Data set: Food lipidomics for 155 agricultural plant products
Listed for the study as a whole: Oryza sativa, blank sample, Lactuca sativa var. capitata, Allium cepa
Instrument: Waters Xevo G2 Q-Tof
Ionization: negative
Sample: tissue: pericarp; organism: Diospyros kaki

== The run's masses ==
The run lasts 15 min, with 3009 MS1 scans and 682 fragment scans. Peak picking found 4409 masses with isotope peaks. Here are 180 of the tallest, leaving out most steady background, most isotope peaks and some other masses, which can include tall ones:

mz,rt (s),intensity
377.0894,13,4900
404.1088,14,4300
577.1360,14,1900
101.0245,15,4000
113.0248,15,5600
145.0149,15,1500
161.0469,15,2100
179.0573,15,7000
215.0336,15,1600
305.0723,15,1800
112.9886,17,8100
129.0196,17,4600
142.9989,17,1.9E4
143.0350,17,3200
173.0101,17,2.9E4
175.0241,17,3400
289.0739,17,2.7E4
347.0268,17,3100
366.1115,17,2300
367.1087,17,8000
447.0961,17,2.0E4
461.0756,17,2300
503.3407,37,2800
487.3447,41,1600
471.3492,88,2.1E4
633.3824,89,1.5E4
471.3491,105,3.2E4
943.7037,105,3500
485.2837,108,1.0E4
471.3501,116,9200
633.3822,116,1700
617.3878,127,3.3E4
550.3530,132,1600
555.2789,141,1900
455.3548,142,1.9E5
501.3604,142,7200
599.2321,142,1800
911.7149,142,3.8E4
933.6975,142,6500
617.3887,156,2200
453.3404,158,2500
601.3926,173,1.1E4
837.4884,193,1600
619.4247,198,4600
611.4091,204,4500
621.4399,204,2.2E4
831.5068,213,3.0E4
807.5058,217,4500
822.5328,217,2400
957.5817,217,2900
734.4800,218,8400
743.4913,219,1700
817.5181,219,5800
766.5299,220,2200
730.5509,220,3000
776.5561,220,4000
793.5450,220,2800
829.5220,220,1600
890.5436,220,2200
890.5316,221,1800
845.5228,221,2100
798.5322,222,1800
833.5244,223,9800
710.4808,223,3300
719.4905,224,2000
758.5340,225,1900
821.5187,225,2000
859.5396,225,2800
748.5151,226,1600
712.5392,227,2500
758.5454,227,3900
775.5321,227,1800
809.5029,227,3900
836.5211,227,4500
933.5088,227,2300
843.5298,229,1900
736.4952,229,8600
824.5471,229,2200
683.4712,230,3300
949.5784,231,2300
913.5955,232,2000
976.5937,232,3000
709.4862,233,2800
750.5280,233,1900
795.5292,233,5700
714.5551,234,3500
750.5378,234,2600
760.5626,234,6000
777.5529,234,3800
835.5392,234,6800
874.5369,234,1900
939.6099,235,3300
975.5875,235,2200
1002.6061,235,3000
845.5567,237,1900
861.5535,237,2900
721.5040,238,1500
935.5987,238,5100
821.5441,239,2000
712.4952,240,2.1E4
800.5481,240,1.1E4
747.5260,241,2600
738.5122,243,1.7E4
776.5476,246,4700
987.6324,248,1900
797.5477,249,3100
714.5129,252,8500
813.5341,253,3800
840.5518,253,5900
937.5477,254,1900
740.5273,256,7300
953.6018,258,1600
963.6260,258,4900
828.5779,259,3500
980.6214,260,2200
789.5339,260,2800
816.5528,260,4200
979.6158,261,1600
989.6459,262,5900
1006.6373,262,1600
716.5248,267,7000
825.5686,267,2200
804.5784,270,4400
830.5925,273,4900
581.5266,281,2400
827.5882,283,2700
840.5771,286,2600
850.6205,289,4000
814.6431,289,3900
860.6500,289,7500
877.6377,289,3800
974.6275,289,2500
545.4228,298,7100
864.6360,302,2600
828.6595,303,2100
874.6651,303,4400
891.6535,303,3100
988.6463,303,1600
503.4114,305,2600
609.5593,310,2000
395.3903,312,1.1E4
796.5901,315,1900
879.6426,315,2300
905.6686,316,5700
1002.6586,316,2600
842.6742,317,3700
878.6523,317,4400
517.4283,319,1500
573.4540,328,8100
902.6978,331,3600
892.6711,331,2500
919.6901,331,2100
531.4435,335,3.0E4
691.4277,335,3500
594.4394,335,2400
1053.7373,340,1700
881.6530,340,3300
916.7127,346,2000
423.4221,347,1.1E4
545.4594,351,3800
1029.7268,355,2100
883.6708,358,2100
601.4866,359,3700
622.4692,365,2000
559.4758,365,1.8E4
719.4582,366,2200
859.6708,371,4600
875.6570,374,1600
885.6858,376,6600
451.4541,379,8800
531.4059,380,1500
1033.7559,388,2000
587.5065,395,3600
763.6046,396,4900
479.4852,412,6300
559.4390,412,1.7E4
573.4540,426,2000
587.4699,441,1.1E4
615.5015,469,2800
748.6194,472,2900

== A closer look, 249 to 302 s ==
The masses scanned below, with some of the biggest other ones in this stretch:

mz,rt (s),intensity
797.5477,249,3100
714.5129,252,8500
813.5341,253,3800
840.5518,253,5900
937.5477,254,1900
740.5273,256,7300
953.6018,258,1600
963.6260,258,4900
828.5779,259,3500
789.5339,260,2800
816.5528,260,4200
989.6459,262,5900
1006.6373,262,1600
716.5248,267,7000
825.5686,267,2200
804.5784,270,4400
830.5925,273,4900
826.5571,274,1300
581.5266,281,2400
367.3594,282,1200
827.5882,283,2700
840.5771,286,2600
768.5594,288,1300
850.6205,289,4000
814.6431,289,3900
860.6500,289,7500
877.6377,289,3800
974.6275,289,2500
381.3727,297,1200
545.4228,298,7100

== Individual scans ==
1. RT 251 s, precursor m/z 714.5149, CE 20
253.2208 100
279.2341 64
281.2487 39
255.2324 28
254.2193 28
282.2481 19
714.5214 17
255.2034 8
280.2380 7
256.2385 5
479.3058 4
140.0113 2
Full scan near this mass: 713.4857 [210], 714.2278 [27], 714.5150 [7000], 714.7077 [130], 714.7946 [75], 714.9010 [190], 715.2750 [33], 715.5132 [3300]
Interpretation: Composition C39H73NO8P-; not identified further. Class: Glycerophospholipids.
Peak assignments: m/z 255.2324 C16H31O2- | m/z 279.2341 C18H31O2- | m/z 281.2487 C18H33O2-

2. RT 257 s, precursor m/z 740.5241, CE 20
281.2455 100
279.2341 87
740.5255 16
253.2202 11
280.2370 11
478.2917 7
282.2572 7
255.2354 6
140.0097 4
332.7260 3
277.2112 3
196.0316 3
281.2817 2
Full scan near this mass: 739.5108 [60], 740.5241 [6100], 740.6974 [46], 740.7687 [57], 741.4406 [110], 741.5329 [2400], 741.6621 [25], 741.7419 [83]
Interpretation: Composition C41H75NO8P-; not identified further. This scan alone may not settle the call.

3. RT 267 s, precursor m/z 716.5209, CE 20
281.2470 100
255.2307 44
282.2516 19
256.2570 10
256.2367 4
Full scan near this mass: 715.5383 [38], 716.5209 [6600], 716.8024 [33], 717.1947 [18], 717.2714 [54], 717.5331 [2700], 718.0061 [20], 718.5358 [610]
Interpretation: A weak lead: PE 34:1, C39H76NO8P, [M-H]-.
Peak assignments: m/z 255.2307 C16H31O2- | m/z 281.2470 C18H33O2-

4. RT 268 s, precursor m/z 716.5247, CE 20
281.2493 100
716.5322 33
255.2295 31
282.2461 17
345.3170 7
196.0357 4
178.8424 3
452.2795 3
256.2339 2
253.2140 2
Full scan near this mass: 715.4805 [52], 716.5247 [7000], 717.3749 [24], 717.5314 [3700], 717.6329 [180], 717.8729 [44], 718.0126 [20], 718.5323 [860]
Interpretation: A weak lead: PE 34:1, C39H76NO8P, [M-H]-.
Peak assignments: m/z 281.2493 C18H33O2- | m/z 282.2461 C17H32NO2- | m/z 345.3170 C24H41O- | m/z 716.5322 C39H75NO8P- precursor

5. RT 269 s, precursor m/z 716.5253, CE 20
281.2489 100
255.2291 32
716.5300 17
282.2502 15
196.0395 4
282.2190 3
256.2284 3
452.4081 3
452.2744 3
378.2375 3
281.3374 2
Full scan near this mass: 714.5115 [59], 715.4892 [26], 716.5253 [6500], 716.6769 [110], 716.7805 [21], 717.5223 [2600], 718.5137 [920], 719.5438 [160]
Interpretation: A weak lead: PE 34:1, C39H76NO8P, [M-H]-.
Peak assignments: m/z 281.2489 C18H33O2- | m/z 716.5300 C39H75NO8P- precursor

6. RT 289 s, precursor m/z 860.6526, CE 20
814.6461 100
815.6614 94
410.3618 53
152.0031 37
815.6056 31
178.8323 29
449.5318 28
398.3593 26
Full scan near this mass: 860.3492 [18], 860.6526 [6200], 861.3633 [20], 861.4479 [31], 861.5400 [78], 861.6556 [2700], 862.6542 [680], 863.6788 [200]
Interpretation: Composition C47H90NO12-; not identified further. Class: Sphingolipids. This scan alone may not settle the call.
Peak assignments: m/z 410.3618 C25H48NO3- | m/z 814.6461 C46H88NO10- (CH2O2 lost)

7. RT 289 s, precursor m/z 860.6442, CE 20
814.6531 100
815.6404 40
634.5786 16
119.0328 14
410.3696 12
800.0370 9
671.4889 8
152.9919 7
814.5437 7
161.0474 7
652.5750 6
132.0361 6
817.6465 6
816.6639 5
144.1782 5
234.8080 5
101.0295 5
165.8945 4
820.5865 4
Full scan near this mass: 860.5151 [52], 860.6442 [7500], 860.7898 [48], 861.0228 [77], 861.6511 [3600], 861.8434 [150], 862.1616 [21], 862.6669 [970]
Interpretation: Composition C47H90NO12-; not identified further. This scan alone may not settle the call.

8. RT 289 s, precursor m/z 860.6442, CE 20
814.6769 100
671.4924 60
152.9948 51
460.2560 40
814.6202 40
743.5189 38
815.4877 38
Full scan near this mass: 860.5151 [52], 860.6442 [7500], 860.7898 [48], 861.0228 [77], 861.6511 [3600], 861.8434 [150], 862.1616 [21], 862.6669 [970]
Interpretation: Composition C47H90NO12-; not identified further. This scan alone may not settle the call. Some main peaks are unassigned, so the spectrum may be mixed.

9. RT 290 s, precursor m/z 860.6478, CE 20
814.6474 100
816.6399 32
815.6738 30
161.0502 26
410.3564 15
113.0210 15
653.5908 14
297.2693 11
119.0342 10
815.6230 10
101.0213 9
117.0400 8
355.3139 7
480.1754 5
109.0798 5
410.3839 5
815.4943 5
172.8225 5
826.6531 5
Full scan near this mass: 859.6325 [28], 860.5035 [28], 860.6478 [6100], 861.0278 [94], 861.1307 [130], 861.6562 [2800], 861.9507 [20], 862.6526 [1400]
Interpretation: Best ion formula, uncertain: C47H90NO12-.
Peak assignments: m/z 119.0342 C4H7O4- | m/z 410.3839 C29H48N- | m/z 653.5908 C44H77O3- | m/z 814.6474 C46H88NO10- (CH2O2 lost) | m/z 815.6230 C46H87O11- (CH3NO lost)

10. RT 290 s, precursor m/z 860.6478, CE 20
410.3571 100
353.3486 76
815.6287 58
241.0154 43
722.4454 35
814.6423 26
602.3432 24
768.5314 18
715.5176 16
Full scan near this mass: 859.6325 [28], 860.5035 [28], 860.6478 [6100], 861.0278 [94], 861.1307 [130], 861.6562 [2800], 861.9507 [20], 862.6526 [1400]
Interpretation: Best ion formula, uncertain: C47H90NO12-.
Peak assignments: m/z 814.6423 C46H88NO10- (CH2O2 lost) | m/z 815.6287 C46H87O11- (CH3NO lost)

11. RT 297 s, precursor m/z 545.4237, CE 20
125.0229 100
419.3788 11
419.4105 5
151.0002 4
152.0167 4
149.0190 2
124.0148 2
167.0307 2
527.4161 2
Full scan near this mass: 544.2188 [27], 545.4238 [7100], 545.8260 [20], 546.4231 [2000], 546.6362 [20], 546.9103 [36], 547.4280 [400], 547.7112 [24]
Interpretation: Ion C34H57O5-, likely [M-H]- of C34H58O5; structure open.
Peak assignments: m/z 125.0229 C6H5O3- | m/z 419.3788 C24H51O5-
Structure candidates for C34H58O5 [M-H]-, most likely first: 0.48 2,5,7-trihydroxy-2-pentacosyl-3H-chromen-4-one, CCCCCCCCCCCCCCCCCCCCCCCCCC1(O)CC(=O)c2c(O)cc(O)cc2O1 | 0.52 other

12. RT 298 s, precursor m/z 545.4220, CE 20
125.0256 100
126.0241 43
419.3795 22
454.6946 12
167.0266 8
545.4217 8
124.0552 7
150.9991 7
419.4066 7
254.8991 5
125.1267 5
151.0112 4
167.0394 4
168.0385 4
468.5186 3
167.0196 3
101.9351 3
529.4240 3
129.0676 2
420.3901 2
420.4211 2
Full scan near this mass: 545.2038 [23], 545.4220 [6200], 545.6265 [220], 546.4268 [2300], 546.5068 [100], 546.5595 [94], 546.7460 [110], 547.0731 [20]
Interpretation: Ion C34H57O5-, likely [M-H]- of C34H58O5; structure open. This scan alone may not settle the call.
Peak assignments: m/z 125.0256 C6H5O3- | m/z 419.3795 C24H51O5- | m/z 545.4217 C34H57O5- precursor
Structure candidates for C34H58O5 [M-H]-, most likely first: 0.34 2,5,7-trihydroxy-2-pentacosyl-3H-chromen-4-one, CCCCCCCCCCCCCCCCCCCCCCCCCC1(O)CC(=O)c2c(O)cc(O)cc2O1 | 0.66 other

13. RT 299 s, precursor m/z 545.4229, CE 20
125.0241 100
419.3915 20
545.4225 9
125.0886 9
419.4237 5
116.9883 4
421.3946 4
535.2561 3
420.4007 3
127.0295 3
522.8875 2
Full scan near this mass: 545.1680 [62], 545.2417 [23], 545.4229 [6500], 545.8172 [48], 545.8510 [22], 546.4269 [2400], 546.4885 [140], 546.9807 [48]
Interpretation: Best ion formula, uncertain: C34H57O5-. Class: Benzopyrans.
Peak assignments: m/z 125.0241 C6H5O3- | m/z 419.3915 C28H51O2- | m/z 545.4225 C34H57O5- precursor

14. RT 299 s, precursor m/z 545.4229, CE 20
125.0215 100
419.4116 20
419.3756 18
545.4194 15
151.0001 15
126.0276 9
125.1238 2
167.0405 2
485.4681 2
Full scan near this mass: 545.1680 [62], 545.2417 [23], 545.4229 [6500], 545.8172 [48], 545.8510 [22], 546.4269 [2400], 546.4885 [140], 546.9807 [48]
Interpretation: Best ion formula, uncertain: C34H57O5-. This scan alone may not settle the call. Some main peaks are unassigned, so the spectrum may be mixed.

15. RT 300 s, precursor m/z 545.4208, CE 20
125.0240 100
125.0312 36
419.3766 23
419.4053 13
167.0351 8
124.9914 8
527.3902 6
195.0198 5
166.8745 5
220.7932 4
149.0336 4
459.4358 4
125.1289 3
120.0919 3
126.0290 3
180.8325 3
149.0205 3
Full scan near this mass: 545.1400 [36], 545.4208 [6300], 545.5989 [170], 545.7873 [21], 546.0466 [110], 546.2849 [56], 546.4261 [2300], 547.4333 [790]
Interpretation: Ion C34H57O5-, likely [M-H]- of C34H58O5; structure open. This scan alone may not settle the call.
Peak assignments: m/z 125.0240 C6H5O3- | m/z 167.0351 C8H7O4- | m/z 419.3766 C24H51O5-
Structure candidates for C34H58O5 [M-H]-, most likely first: 0.34 2,5,7-trihydroxy-2-pentacosyl-3H-chromen-4-one, CCCCCCCCCCCCCCCCCCCCCCCCCC1(O)CC(=O)c2c(O)cc(O)cc2O1 | 0.66 other

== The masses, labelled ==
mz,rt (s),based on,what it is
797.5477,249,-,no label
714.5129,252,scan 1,C39H73NO8P-
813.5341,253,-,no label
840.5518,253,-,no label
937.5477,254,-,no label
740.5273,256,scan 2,probably C41H75NO8P-
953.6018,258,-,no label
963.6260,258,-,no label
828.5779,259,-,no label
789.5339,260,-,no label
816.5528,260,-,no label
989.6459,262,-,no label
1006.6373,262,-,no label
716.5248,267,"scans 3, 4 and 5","tentatively PE 34:1, C39H76NO8P [M-H]-"
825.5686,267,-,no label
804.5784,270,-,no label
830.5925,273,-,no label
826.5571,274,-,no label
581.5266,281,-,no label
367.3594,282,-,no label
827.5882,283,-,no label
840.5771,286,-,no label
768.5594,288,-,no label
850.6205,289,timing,probably [M+Cl]- of the molecule that gives 860.6500 (C46H89NO10)
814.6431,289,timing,probably [M-H]- of the molecule that gives 860.6500 (C46H89NO10)
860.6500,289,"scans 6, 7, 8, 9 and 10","probably C47H90NO12-, which with 814.6431, 850.6205 and 877.6377 fits [M+HCOO]- of C46H89NO10"
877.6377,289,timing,probably [M+NO3]- of the molecule that gives 860.6500 (C46H89NO10)
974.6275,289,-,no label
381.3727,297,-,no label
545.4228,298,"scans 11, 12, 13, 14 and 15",probably C34H58O5 [M-H]-

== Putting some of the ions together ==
- At 289 s, 4 masses probably come from one molecule, C46H89NO10: 860.6500 [M+HCOO]-, 814.6431 [M-H]-, 850.6205 [M+Cl]- and 877.6377 [M+NO3]-.